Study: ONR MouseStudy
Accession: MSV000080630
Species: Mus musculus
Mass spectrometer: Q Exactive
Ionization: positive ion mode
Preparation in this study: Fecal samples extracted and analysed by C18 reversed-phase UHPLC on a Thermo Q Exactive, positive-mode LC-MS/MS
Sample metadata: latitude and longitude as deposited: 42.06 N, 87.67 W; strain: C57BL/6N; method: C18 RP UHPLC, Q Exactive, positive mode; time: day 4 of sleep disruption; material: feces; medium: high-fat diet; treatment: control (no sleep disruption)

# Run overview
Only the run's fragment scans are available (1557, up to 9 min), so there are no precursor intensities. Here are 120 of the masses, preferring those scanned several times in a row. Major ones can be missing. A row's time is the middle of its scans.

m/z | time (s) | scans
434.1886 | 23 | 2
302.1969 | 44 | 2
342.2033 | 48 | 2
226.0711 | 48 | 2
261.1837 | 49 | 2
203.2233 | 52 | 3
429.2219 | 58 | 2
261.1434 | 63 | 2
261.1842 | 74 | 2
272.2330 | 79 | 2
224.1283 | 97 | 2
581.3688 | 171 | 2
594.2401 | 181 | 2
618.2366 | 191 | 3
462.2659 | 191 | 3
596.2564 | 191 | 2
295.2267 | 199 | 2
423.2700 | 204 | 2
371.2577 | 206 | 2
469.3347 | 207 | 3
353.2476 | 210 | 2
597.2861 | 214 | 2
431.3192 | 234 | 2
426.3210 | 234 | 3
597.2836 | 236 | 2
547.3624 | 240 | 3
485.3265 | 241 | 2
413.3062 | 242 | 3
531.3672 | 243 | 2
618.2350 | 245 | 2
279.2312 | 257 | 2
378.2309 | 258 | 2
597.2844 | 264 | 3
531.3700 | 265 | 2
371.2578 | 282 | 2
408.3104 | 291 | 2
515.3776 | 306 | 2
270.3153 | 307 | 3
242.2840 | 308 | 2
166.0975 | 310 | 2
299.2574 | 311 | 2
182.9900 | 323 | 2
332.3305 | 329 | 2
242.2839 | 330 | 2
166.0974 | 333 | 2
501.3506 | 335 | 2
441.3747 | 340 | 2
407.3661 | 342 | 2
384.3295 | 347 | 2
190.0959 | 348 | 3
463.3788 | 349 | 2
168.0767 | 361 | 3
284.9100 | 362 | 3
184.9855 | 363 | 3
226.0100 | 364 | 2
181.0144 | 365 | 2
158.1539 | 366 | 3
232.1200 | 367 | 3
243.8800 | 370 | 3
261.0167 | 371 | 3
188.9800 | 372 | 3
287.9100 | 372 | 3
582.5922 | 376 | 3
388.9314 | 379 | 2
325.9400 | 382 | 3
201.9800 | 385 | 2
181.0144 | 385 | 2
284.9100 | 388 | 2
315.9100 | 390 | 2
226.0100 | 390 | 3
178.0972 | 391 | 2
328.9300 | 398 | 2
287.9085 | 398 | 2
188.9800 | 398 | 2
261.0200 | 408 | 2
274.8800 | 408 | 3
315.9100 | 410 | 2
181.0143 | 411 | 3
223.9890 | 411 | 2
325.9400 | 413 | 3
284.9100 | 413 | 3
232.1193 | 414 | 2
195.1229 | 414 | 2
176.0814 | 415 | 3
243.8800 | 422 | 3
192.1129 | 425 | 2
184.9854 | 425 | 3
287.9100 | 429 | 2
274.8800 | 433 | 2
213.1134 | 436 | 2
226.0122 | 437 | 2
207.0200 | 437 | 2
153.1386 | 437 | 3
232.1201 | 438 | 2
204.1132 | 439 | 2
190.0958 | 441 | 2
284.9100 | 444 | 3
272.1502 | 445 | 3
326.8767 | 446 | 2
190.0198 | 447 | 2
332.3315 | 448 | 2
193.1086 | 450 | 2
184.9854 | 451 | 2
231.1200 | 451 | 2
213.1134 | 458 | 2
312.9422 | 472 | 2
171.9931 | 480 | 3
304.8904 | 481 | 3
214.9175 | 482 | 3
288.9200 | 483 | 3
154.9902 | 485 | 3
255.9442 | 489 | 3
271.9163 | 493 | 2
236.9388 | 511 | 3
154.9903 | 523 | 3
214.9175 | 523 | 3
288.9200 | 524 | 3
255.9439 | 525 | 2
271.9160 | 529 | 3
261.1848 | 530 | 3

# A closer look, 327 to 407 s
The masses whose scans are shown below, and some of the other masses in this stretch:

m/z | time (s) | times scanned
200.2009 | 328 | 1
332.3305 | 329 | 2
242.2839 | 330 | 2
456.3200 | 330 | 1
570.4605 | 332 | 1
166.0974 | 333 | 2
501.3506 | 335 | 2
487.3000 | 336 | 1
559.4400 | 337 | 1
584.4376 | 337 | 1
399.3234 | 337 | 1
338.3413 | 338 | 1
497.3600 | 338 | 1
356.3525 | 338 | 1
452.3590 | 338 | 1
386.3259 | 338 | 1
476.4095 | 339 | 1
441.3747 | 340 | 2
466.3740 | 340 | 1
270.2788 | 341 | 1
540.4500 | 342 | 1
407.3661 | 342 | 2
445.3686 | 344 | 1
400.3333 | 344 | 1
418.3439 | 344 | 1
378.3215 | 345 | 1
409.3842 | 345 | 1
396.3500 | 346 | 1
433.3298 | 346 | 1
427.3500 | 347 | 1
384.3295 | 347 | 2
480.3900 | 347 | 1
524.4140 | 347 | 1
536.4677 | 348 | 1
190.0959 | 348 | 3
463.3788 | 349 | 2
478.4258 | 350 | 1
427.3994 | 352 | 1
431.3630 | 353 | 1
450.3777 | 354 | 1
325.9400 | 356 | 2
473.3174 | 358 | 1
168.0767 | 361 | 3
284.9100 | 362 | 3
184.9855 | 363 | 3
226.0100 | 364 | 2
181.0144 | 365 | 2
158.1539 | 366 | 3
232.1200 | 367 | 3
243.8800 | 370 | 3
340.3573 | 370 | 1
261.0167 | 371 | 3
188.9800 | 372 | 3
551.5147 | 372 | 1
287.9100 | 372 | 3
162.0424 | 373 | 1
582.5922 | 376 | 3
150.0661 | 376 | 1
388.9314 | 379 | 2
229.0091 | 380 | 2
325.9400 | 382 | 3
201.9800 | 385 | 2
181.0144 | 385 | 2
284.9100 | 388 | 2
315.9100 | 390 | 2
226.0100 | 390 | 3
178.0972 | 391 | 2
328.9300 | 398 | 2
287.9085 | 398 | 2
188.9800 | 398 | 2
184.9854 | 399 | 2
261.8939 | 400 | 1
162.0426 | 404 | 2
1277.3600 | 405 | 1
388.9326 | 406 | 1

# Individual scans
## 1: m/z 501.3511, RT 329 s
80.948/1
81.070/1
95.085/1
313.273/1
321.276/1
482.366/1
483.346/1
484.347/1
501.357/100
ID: Likely formula C29H50O5 ([M+Na]+, ion C29H50NaO5+). Estimated probability 0.81. Likely class: Prenol lipids. Another ion of the same compound would help confirm this.
Peaks:
  81.070 C6H9+
  95.085 C7H11+
  313.273 C19H37O3+
  483.346 C29H48NaO4+ loss of H2O
  501.357 precursor

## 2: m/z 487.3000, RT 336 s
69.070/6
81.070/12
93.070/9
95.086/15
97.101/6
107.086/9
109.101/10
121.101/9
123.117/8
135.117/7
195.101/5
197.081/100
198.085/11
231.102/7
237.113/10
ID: The ion is C29H43O6+. Estimated probability 1.00. Likely class: Prenol lipids.
Peaks:
  69.070 C5H9+
  81.070 C6H9+
  93.070 C7H9+
  95.086 C7H11+
  97.101 C7H13+
  107.086 C8H11+
  109.101 C8H13+
  121.101 C9H13+
  123.117 C9H15+
  135.117 C10H15+
  195.101 C11H15O3+
  197.081 C10H13O4+
  231.102 C14H15O3+
  237.113 C13H17O4+

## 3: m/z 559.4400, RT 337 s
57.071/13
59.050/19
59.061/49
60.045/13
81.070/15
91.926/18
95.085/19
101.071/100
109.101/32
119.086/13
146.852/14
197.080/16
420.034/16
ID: By mass alone: 119.086 C9H11+, 109.101 C8H13+, 101.071 C4H9N2O+, 81.070 C6H9+, 60.045 C2H6NO+, 59.061 C2H7N2+, 59.050 C3H7O+, 57.071 C4H9+.

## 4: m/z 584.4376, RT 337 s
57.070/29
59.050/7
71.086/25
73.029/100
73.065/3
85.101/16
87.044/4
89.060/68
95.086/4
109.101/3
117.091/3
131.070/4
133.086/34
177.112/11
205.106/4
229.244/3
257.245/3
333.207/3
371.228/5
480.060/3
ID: Level 3: related to the [M+NH4]+ ion of Polidocanol, CCCCCCCCCCCCOCCOCCOCCOCCOCCOCCOCCOCCOCCO, with -CH4 (-16.0313 Da). Formula C29H58O10, [M+NH4]+. Treat the relationship as a lead only.
Peaks:
  57.070 C4H9+
  71.086 C5H11+
  73.029 C3H5O2+
  73.065 C4H9O+
  85.101 C6H13+
  87.044 C4H7O2+
  89.060 C4H9O2+
  95.086 C7H11+
  109.101 C8H13+
  117.091 C6H13O2+
  131.070 C6H11O3+
  133.086 C6H13O3+
  177.112 C8H17O4+
  205.106 C9H17O5+

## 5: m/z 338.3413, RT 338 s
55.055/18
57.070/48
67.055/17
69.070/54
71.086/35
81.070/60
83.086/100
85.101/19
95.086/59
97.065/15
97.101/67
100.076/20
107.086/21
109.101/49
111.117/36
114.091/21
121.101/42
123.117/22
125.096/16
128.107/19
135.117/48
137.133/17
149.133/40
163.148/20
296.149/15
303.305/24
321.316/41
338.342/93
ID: The ion is C22H44NO+. Estimated probability 1.00. Likely class: Fatty Acyls.
Peaks:
  55.055 C4H7+
  57.070 C4H9+
  67.055 C5H7+
  69.070 C5H9+
  71.086 C5H11+
  81.070 C6H9+
  83.086 C6H11+
  85.101 C6H13+
  95.086 C7H11+
  97.065 C6H9O+
  97.101 C7H13+
  100.076 C5H10NO+
  107.086 C8H11+
  109.101 C8H13+
  111.117 C8H15+
  114.091 C6H12NO+
  121.101 C9H13+
  123.117 C9H15+
  125.096 C8H13O+
  128.107 C7H14NO+
  135.117 C10H15+
  137.133 C10H17+
  149.133 C11H17+
  163.148 C12H19+
  303.305 C22H39+ loss of H2O + NH3
  321.316 C22H41O+ loss of NH3
  338.342 precursor

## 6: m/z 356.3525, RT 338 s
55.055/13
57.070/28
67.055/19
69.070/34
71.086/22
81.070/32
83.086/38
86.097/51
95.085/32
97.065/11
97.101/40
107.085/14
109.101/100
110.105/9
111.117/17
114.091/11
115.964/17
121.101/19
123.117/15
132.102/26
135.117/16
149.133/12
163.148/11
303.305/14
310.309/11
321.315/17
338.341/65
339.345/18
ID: Likely formula C22H45NO2 ([M+H]+, ion C22H46NO2+). Estimated probability 0.85. Likely class: Fatty Acyls.
Possible structures for C22H45NO2 [M+H]+ (probability):
  NC(=O)CCCCCCCCCCCCCCCCCCCCCO (in silico): 0.07
  CCCCCCCCCCCCCCCCCCCC(O)CC(N)=O (in silico): 0.03
  not listed: 0.90
Peaks:
  55.055 C4H7+
  57.070 C4H9+
  67.055 C5H7+
  69.070 C5H9+
  71.086 C5H11+
  81.070 C6H9+
  83.086 C6H11+
  86.097 C5H12N+
  95.085 C7H11+
  97.065 C6H9O+
  97.101 C7H13+
  107.085 C8H11+
  109.101 C8H13+
  111.117 C8H15+
  114.091 C6H12NO+
  121.101 C9H13+
  123.117 C9H15+
  132.102 C6H14NO2+
  135.117 C10H15+
  149.133 C11H17+
  163.148 C12H19+
  303.305 C22H39+ loss of 2 H2O + NH3
  310.309 C20H40NO+ loss of C2H6O
  321.315 C22H41O+ loss of H2O + NH3
  338.341 C22H44NO+ loss of H2O

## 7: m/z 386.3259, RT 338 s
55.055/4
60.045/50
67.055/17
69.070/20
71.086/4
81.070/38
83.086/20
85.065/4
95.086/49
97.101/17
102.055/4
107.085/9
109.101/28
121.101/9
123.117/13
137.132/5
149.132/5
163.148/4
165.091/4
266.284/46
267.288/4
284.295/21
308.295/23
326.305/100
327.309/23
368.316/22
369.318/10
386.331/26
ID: The ion is C22H44NO4+. Estimated probability 1.00. Likely class: Carboxylic acids and derivatives.
Peaks:
  60.045 C2H6NO+
  67.055 C5H7+
  69.070 C5H9+
  81.070 C6H9+
  83.086 C6H11+
  85.065 C5H9O+
  95.086 C7H11+
  97.101 C7H13+
  102.055 C4H8NO2+
  107.085 C8H11+
  109.101 C8H13+
  121.101 C9H13+
  123.117 C9H15+
  137.132 C10H17+
  149.132 C11H17+
  266.284 C18H36N+
  284.295 C18H38NO+
  308.295 C20H38NO+ loss of C2H6O3
  326.305 C20H40NO2+ loss of C2H4O2
  368.316 C22H42NO3+ loss of H2O
  386.331 precursor

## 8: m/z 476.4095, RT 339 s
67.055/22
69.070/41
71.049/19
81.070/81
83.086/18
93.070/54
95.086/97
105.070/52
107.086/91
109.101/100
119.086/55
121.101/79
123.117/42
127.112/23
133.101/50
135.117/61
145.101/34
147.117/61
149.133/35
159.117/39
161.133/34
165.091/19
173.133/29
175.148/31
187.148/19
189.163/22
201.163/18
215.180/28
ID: Likely formula C30H50O3 ([M+NH4]+, ion C30H54NO3+). Estimated probability 0.95. Likely class: Prenol lipids.
Peaks:
  67.055 C5H7+
  69.070 C5H9+
  71.049 C4H7O+
  81.070 C6H9+
  83.086 C6H11+
  93.070 C7H9+
  95.086 C7H11+
  105.070 C8H9+
  107.086 C8H11+
  109.101 C8H13+
  119.086 C9H11+
  121.101 C9H13+
  123.117 C9H15+
  127.112 C8H15O+
  133.101 C10H13+
  135.117 C10H15+
  145.101 C11H13+
  147.117 C11H15+
  149.133 C11H17+
  159.117 C12H15+
  161.133 C12H17+
  165.091 C10H13O2+
  173.133 C13H17+
  175.148 C13H19+
  187.148 C14H19+
  189.163 C14H21+
  201.163 C15H21+
  215.180 C16H23+

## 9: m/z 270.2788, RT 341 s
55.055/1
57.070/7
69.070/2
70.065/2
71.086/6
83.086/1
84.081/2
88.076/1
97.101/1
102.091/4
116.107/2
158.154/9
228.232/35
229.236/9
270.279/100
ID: Likely formula C17H35NO ([M+H]+, ion C17H36NO+). Estimated probability 0.98.
Peaks:
  57.070 C4H9+
  69.070 C5H9+
  70.065 C4H8N+
  71.086 C5H11+
  83.086 C6H11+
  84.081 C5H10N+
  97.101 C7H13+
  102.091 C5H12NO+
  116.107 C6H14NO+
  158.154 C9H20NO+
  228.232 C14H30NO+ loss of C3H6
  270.279 precursor

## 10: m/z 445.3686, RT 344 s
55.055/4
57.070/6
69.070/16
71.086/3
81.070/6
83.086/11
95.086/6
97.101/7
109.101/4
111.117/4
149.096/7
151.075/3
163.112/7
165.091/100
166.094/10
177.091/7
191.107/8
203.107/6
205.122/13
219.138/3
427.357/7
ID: Likely formula C29H48O3 ([M+H]+, ion C29H49O3+). Estimated probability 0.72. Likely class: Prenol lipids.
Possible structures for C29H48O3 [M+H]+ (probability):
  Cc1c(C)c2c(c(C)c1O)CC(=O)C(C)(CCCC(C)CCCC(C)CCCC(C)C)O2: 0.09
  Cc1c(C)c2c(c(C)c1O)CCC(C)(CCCC(C)CCCC(C)CCCC1(C)CO1)O2 (in silico): 0.07
  Cc1c(C)c2c(c(C)c1O)CCC(C)(CCCC(C)CCCC(C)CCC1OC1(C)C)O2 (in silico): 0.03
  not listed: 0.81
Peaks:
  55.055 C4H7+
  57.070 C4H9+
  69.070 C5H9+
  81.070 C6H9+
  83.086 C6H11+
  95.086 C7H11+
  97.101 C7H13+
  149.096 C10H13O+
  163.112 C11H15O+
  165.091 C10H13O2+
  177.091 C11H13O2+
  191.107 C12H15O2+
  203.107 C13H15O2+
  205.122 C13H17O2+
  427.357 C29H47O2+ loss of H2O

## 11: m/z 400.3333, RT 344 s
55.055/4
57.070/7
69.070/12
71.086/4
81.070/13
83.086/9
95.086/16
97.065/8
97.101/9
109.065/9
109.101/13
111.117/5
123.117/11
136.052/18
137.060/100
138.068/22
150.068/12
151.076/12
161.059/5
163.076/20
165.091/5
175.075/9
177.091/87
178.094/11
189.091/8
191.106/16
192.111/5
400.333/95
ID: Formula only (level 4): ion C27H44O2+; adduct uncertain.
Peaks:
  55.055 C4H7+
  57.070 C4H9+
  69.070 C5H9+
  71.086 C5H11+
  81.070 C6H9+
  83.086 C6H11+
  95.086 C7H11+
  97.065 C6H9O+
  97.101 C7H13+
  109.065 C7H9O+
  109.101 C8H13+
  111.117 C8H15+
  123.117 C9H15+
  137.060 C8H9O2+
  151.076 C9H11O2+
  161.059 C10H9O2+
  163.076 C10H11O2+
  165.091 C10H13O2+
  175.075 C11H11O2+
  177.091 C11H13O2+
  189.091 C12H13O2+
  191.106 C12H15O2+
  400.333 precursor

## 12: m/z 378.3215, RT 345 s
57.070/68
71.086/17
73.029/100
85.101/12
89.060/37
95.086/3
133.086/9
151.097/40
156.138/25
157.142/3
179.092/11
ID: The ion is C20H44NO5+. Estimated probability 0.99.
Peaks:
  57.070 C4H9+
  71.086 C5H11+
  73.029 C3H5O2+
  85.101 C6H13+
  151.097 C6H15O4+
  156.138 C9H18NO+
  179.092 C7H15O5+

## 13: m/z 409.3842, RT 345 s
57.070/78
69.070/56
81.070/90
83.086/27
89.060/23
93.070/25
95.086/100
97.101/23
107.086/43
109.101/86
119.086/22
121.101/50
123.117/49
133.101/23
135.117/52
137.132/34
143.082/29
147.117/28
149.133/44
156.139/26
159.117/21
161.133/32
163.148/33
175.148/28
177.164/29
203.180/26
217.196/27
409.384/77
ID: The ion is C30H49+. Estimated probability 1.00.
Peaks:
  57.070 C4H9+
  69.070 C5H9+
  81.070 C6H9+
  83.086 C6H11+
  93.070 C7H9+
  95.086 C7H11+
  97.101 C7H13+
  107.086 C8H11+
  109.101 C8H13+
  119.086 C9H11+
  121.101 C9H13+
  123.117 C9H15+
  133.101 C10H13+
  135.117 C10H15+
  137.132 C10H17+
  147.117 C11H15+
  149.133 C11H17+
  159.117 C12H15+
  161.133 C12H17+
  163.148 C12H19+
  175.148 C13H19+
  177.164 C13H21+
  203.180 C15H23+
  217.196 C16H25+
  409.384 precursor

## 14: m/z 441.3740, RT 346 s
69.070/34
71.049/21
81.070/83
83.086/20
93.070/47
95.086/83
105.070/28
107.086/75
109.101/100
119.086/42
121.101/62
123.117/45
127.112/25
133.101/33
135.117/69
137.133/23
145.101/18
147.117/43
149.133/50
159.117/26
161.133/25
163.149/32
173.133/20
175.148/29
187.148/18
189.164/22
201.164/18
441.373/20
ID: Appears at about the same time as scan 8, and together they fit one molecule, C30H50O3, as [M+NH4]+ there and [M+H-H2O]+ here. So this ion is probably C30H49O2+.
Possible structures for C30H48O2 [M+H]+ (probability):
  allobetulone, CC1(C)CCC23CCC4(C)C(CCC5C6(C)CCC(=O)C(C)(C)C6CCC54C)C2C1OC3: 0.08
  Canophyllal, CC1C(=O)CCC2C1(C)CCC1C2(C)CCC2(C)C3CC(C)(C)CCC3(C=O)CCC12C: 0.06
  not listed: 0.86
Peaks:
  69.070 C5H9+
  71.049 C4H7O+
  81.070 C6H9+
  83.086 C6H11+
  93.070 C7H9+
  95.086 C7H11+
  105.070 C8H9+
  107.086 C8H11+
  109.101 C8H13+
  119.086 C9H11+
  121.101 C9H13+
  123.117 C9H15+
  127.112 C8H15O+
  133.101 C10H13+
  135.117 C10H15+
  137.133 C10H17+
  145.101 C11H13+
  147.117 C11H15+
  149.133 C11H17+
  159.117 C12H15+
  161.133 C12H17+
  163.149 C12H19+
  173.133 C13H17+
  175.148 C13H19+
  187.148 C14H19+
  189.164 C14H21+
  201.164 C15H21+
  441.373 precursor

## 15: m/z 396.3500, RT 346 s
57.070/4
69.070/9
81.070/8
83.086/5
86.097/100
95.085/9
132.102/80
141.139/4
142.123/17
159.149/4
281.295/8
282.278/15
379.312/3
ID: Likely formula C24H45NO3 ([M+H]+, ion C24H46NO3+). Estimated probability 0.94. Likely class: Carboxylic acids and derivatives.
Peaks:
  57.070 C4H9+
  69.070 C5H9+
  81.070 C6H9+
  83.086 C6H11+
  86.097 C5H12N+
  95.085 C7H11+
  132.102 C6H14NO2+
  142.123 C8H16NO+
  282.278 C18H36NO+

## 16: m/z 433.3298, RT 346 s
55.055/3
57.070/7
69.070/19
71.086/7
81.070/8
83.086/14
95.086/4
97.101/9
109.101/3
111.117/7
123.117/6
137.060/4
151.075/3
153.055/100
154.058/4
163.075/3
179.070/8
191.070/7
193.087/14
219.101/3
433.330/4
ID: The ion is C27H45O4+. Another ion of the same compound would help confirm this. Estimated probability 0.91.
Peaks:
  57.070 C4H9+
  69.070 C5H9+
  71.086 C5H11+
  81.070 C6H9+
  83.086 C6H11+
  97.101 C7H13+
  111.117 C8H15+
  123.117 C9H15+
  153.055 C8H9O3+
  179.070 C10H11O3+
  191.070 C11H11O3+
  193.087 C11H13O3+
  433.330 precursor

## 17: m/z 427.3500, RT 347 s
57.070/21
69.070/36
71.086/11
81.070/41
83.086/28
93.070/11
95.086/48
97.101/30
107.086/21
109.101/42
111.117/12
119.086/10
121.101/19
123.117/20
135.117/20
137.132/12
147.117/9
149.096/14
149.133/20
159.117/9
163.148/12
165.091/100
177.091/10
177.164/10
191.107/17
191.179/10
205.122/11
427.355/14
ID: Ion formula probably C24H47N2O4+. This spectrum alone may not be enough to confirm it. Estimated probability 0.65.
Peaks:
  57.070 C4H9+
  69.070 C5H9+
  71.086 C5H11+
  81.070 C6H9+
  83.086 C6H11+
  93.070 C7H9+
  95.086 C7H11+
  97.101 C7H13+
  107.086 C8H11+
  109.101 C8H13+
  111.117 C8H15+
  119.086 C9H11+
  121.101 C9H13+
  123.117 C9H15+
  135.117 C10H15+
  137.132 C10H17+
  147.117 C11H15+
  149.096 C10H13O+
  149.133 C11H17+
  159.117 C12H15+
  163.148 C12H19+
  165.091 C10H13O2+
  177.091 C11H13O2+
  177.164 C13H21+
  191.107 C12H15O2+
  191.179 C14H23+
  205.122 C13H17O2+
  427.355 precursor

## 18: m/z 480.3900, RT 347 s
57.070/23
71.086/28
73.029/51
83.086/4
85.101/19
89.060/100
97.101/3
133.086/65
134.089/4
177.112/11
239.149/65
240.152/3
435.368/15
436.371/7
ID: Likely formula C25H50O7 ([M+NH4]+, ion C25H54NO7+). Estimated probability 0.93. Likely class: Carboxylic acids and derivatives.
Possible structures for C25H50O7 [M+NH4]+ (probability):
  CCCCCCCCCCCCCCOCCOCCOCCOCCOCCOC=O (in silico): 0.11
  CCCCCCCCCCCCCOCCOCCOCCOCCOCCOC(C)=O: 0.05
  not listed: 0.84
Peaks:
  57.070 C4H9+
  71.086 C5H11+
  73.029 C3H5O2+
  85.101 C6H13+
  239.149 C10H23O6+
  435.368 C24H51O6+ loss of CH3NO

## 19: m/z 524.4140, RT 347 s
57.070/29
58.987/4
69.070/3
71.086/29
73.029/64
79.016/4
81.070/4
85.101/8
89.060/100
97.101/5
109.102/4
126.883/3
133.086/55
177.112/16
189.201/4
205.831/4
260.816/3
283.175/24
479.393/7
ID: Likely formula C27H54O8 ([M+NH4]+, ion C27H58NO8+). Estimated probability 0.96. Likely class: Carboxylic acids and derivatives.
Possible structures for C27H54O8 [M+NH4]+ (probability):
  CCCCCCCCCCCCCCOCCOCCOCCOCCOCCOCCOC=O (in silico): 0.14
  not listed: 0.86
Peaks:
  57.070 C4H9+
  71.086 C5H11+
  73.029 C3H5O2+
  85.101 C6H13+
  97.101 C7H13+
  283.175 C12H27O7+
  479.393 C26H55O7+ loss of CH3NO

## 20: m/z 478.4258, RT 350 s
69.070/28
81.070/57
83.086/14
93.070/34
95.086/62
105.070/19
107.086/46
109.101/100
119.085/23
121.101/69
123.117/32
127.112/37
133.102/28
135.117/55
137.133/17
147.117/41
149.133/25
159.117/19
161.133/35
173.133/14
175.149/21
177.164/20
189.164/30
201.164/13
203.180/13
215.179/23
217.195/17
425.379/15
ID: Likely formula C30H52O3 ([M+NH4]+, ion C30H56NO3+). Estimated probability 0.97. Likely class: Prenol lipids.
Possible structures for C30H52O3 [M+NH4]+ (probability):
  Protopanaxadiol, CC(C)=CCCC(C)(O)C1CCC2(C)C1C(O)CC1C3(C)CCC(O)C(C)(C)C3CCC12C: 0.17
  Cycloartane-3,24,25-triol, CC(CCC(O)C(C)(C)O)C1CCC2(C)C3CCC4C(C)(C)C(O)CCC45CC35CCC12C: 0.06
  CC(=CCCC=C(C)CCC1C2(C)CCC(O2)C1(C)C)CCC=C(C)CCC(O)C(C)(C)O: 0.04
  Panaxadiol, CC1(C)CCCC(C)(C2CCC3(C)C2C(O)CC2C4(C)CCC(O)C(C)(C)C4CCC23C)O1: 0.04
  not listed: 0.69
Peaks:
  69.070 C5H9+
  81.070 C6H9+
  83.086 C6H11+
  93.070 C7H9+
  95.086 C7H11+
  105.070 C8H9+
  107.086 C8H11+
  109.101 C8H13+
  119.085 C9H11+
  121.101 C9H13+
  123.117 C9H15+
  127.112 C8H15O+
  133.102 C10H13+
  135.117 C10H15+
  137.133 C10H17+
  147.117 C11H15+
  149.133 C11H17+
  159.117 C12H15+
  161.133 C12H17+
  173.133 C13H17+
  175.149 C13H19+
  177.164 C13H21+
  189.164 C14H21+
  201.164 C15H21+
  203.180 C15H23+
  215.179 C16H23+
  217.195 C16H25+
  425.379 C30H49O+ loss of 2 H2O + NH3

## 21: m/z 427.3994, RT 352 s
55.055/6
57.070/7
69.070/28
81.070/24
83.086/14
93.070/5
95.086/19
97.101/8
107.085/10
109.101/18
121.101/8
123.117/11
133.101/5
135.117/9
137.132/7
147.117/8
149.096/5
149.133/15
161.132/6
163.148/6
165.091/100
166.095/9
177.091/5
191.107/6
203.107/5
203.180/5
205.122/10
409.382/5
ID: By mass alone: 163.148 C12H19+, 149.133 C11H17+, 137.132 C10H17+, 135.117 C10H15+, 123.117 C9H15+, 121.101 C9H13+, 109.101 C8H13+, 107.085 C8H11+, 97.101 C7H13+, 95.086 C7H11+, 93.070 C7H9+, 83.086 C6H11+, 81.070 C6H9+, 69.070 C5H9+, 57.070 C4H9+, 55.055 C4H7+. Tentative formulas, best first: C24H51N4O2+, score 0.09.

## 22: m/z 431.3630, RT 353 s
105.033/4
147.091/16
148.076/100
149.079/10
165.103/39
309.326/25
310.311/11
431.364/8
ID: Likely formula C27H46N2O2 ([M+H]+, ion C27H47N2O2+). Estimated probability 0.99. Likely class: Benzene and substituted derivatives.
Peaks:
  147.091 C9H11N2+
  148.076 C9H10NO+
  165.103 C9H13N2O+
  309.326 C20H41N2+
  310.311 C20H40NO+
  431.364 precursor

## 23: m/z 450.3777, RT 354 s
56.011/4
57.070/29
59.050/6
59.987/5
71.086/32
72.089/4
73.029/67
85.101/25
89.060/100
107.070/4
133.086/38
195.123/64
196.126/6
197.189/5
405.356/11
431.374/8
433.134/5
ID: Likely formula C24H48O6 ([M+NH4]+, ion C24H52NO6+). Estimated probability 0.98. Likely class: Carboxylic acids and derivatives.
Possible structures for C24H48O6 [M+NH4]+ (probability):
  CCCCCCCCCCCCCCCOCCOCCOCCOCCOC=O (in silico): 0.20
  not listed: 0.80
Peaks:
  57.070 C4H9+
  59.050 C3H7O+
  71.086 C5H11+
  73.029 C3H5O2+
  85.101 C6H13+
  107.070 C4H11O3+
  195.123 C8H19O5+
  197.189 C13H25O+
  405.356 C23H49O5+ loss of CH3NO

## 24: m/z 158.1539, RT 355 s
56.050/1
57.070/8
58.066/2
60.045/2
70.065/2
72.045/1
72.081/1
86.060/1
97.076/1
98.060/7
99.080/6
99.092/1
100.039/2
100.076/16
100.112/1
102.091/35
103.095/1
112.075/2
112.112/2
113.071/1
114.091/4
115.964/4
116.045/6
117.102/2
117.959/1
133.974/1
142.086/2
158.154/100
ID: Likely formula C9H19NO ([M+H]+, ion C9H20NO+). Estimated probability 0.91.
Peaks:
  57.070 C4H9+
  58.066 C3H8N+
  60.045 C2H6NO+ loss of C7H14
  70.065 C4H8N+ loss of C5H12O
  99.080 C6H11O+ loss of C3H9N
  100.076 C5H10NO+ loss of C4H10
  102.091 C5H12NO+ loss of C4H8
  112.112 C7H14N+ loss of C2H6O
  114.091 C6H12NO+ loss of C3H8
  158.154 precursor

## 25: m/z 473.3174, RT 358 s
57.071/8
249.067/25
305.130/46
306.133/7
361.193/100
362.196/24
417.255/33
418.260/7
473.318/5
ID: Likely formula C29H45O3P ([M+H]+, ion C29H46O3P+). Estimated probability 0.94. Likely class: Benzene and substituted derivatives.
Possible structures for C29H45O3P [M+H]+ (probability):
  CC(C)(C)c1ccc(OP(C)(=O)Oc2ccc(C(C)(C)C)cc2C(C)(C)C)c(C(C)(C)C)c1: 0.25
  bis(2,4-ditert-butylphenyl) methyl phosphite, COP(Oc1ccc(C(C)(C)C)cc1C(C)(C)C)Oc1ccc(C(C)(C)C)cc1C(C)(C)C: 0.14
  Cc1cc(C(C)(C)C)c(OP(O)Oc2ccc(C(C)(C)C)cc2C(C)(C)C)c(C(C)(C)C)c1: 0.11
  not listed: 0.50
Peaks:
  57.071 C4H9+
  249.067 C13H14O3P+
  305.130 C17H22O3P+
  361.193 C21H30O3P+
  417.255 C25H38O3P+ loss of C4H8
  473.318 precursor

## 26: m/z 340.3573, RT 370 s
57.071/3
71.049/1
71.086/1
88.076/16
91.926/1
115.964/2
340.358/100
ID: Likely formula C22H45NO ([M+H]+, ion C22H46NO+). Estimated probability 0.98.
Possible structures for C22H45NO [M+H]+ (probability):
  N-octadecylbutanamide, CCCCCCCCCCCCCCCCCCNC(=O)CCC: 0.47
  2-methyl-N-octadecylpropanamide, CCCCCCCCCCCCCCCCCCNC(=O)C(C)C: 0.04
  not listed: 0.49
Peaks:
  57.071 C4H9+
  71.049 C4H7O+
  71.086 C5H11+
  88.076 C4H10NO+
  340.358 precursor

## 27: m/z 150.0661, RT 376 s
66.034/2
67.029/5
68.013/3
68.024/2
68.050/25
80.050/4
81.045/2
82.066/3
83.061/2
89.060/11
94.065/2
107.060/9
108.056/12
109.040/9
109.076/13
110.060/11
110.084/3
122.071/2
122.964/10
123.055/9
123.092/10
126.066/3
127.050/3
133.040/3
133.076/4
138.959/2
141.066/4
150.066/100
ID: The ion is C7H8N3O+. Estimated probability 0.96.
Peaks:
  66.034 C4H4N+ loss of C3H4N2O
  67.029 C3H3N2+ loss of C4H5NO
  68.013 C3H2NO+ loss of C4H6N2
  68.050 C4H6N+ loss of C3H2N2O
  80.050 C5H6N+ loss of C2H2N2O
  81.045 C4H5N2+ loss of C3H3NO
  82.066 C5H8N+ loss of C2N2O
  83.061 C4H7N2+ loss of C3HNO
  94.065 C6H8N+ loss of CN2O
  107.060 C6H7N2+ loss of HNCO
  108.056 C5H6N3+ loss of C2H2O
  109.040 C5H5N2O+ loss of C2H3N
  110.060 C6H8NO+ loss of CN2
  122.071 C6H8N3+ loss of CO
  123.055 C6H7N2O+ loss of HCN
  133.040 C7H5N2O+ loss of NH3
  150.066 precursor

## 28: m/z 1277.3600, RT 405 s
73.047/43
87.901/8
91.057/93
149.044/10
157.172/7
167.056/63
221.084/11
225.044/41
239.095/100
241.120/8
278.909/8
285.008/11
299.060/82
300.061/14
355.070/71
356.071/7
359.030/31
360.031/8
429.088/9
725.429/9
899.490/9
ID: Reads as siloxane background ion. Estimated probability 0.95.

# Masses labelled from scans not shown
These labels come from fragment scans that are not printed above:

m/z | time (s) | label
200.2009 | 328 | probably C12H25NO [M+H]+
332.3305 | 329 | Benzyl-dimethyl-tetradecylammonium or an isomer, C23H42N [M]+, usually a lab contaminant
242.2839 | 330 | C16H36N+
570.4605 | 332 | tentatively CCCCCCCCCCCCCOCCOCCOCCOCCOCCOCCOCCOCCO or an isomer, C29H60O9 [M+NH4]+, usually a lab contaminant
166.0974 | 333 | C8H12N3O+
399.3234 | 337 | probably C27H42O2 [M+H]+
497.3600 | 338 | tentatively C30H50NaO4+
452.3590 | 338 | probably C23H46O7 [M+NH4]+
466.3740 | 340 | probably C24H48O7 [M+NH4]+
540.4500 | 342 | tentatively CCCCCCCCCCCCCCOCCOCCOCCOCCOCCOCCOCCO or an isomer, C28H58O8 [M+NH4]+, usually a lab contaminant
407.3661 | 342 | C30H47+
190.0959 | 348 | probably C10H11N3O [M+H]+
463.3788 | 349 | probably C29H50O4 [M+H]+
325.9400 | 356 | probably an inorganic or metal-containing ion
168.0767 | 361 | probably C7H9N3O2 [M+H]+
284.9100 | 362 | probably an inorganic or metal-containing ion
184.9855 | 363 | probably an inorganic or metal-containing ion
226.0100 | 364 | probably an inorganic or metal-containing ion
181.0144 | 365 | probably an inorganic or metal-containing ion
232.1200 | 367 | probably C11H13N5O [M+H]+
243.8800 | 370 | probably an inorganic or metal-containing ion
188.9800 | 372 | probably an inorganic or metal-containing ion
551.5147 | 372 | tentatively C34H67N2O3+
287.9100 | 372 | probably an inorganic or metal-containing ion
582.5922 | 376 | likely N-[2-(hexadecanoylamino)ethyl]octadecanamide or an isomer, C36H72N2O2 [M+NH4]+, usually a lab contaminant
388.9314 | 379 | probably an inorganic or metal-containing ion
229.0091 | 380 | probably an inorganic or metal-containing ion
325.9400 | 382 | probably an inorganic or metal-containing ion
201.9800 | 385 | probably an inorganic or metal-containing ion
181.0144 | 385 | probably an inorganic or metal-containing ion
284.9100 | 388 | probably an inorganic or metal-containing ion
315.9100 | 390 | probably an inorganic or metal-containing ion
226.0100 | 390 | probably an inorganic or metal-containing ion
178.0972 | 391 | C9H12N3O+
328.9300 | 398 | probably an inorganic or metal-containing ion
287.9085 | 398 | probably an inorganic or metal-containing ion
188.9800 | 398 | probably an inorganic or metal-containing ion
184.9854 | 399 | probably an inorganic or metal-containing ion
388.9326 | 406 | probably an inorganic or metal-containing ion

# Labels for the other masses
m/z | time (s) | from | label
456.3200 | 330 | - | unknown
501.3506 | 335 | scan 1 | probably C29H50O5 [M+Na]+
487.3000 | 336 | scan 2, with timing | C29H43O6+, though it may just be [M+K]+ of the molecule that gives 466.3740 (C24H48O7)
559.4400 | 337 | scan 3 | unknown
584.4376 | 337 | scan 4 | probably C29H58O10 [M+NH4]+
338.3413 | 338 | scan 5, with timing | probably [M+H-H2O]+ of the molecule that gives 356.3525 (C22H45NO2)
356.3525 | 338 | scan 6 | probably C22H45NO2 [M+H]+
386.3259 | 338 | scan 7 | C22H44NO4+
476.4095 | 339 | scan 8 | probably C30H50O3 [M+NH4]+
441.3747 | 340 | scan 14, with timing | probably [M+H-H2O]+ of the molecule that gives 476.4095 (C30H50O3)
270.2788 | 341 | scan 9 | probably C17H35NO [M+H]+
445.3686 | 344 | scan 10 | probably C29H48O3 [M+H]+
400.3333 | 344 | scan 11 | C27H44O2+
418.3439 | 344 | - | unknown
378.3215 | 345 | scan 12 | C20H44NO5+
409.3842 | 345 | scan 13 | C30H49+
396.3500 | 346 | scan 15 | probably C24H45NO3 [M+H]+
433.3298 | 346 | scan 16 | probably C27H45O4+
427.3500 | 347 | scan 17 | tentatively C24H47N2O4+
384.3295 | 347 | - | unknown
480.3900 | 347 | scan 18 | probably C25H50O7 [M+NH4]+
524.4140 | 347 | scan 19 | probably C27H54O8 [M+NH4]+
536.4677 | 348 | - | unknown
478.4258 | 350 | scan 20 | probably C30H52O3 [M+NH4]+
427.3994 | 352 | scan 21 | unknown
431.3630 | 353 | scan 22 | probably C27H46N2O2 [M+H]+
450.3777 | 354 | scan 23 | probably C24H48O6 [M+NH4]+
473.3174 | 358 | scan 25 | probably C29H45O3P [M+H]+
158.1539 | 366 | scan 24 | probably C9H19NO [M+H]+
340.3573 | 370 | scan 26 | probably C22H45NO [M+H]+
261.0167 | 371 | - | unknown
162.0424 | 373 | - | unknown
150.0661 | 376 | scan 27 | C7H8N3O+
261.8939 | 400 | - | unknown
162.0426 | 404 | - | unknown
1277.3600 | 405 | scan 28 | probably a siloxane background ion

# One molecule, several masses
- At 338 s, 2 masses probably come from one molecule, C22H45NO2: 356.3525 [M+H]+ and 338.3413 [M+H-H2O]+.
- At 339 s, 2 masses probably come from one molecule, C30H50O3: 476.4095 [M+NH4]+ and 441.3747 [M+H-H2O]+.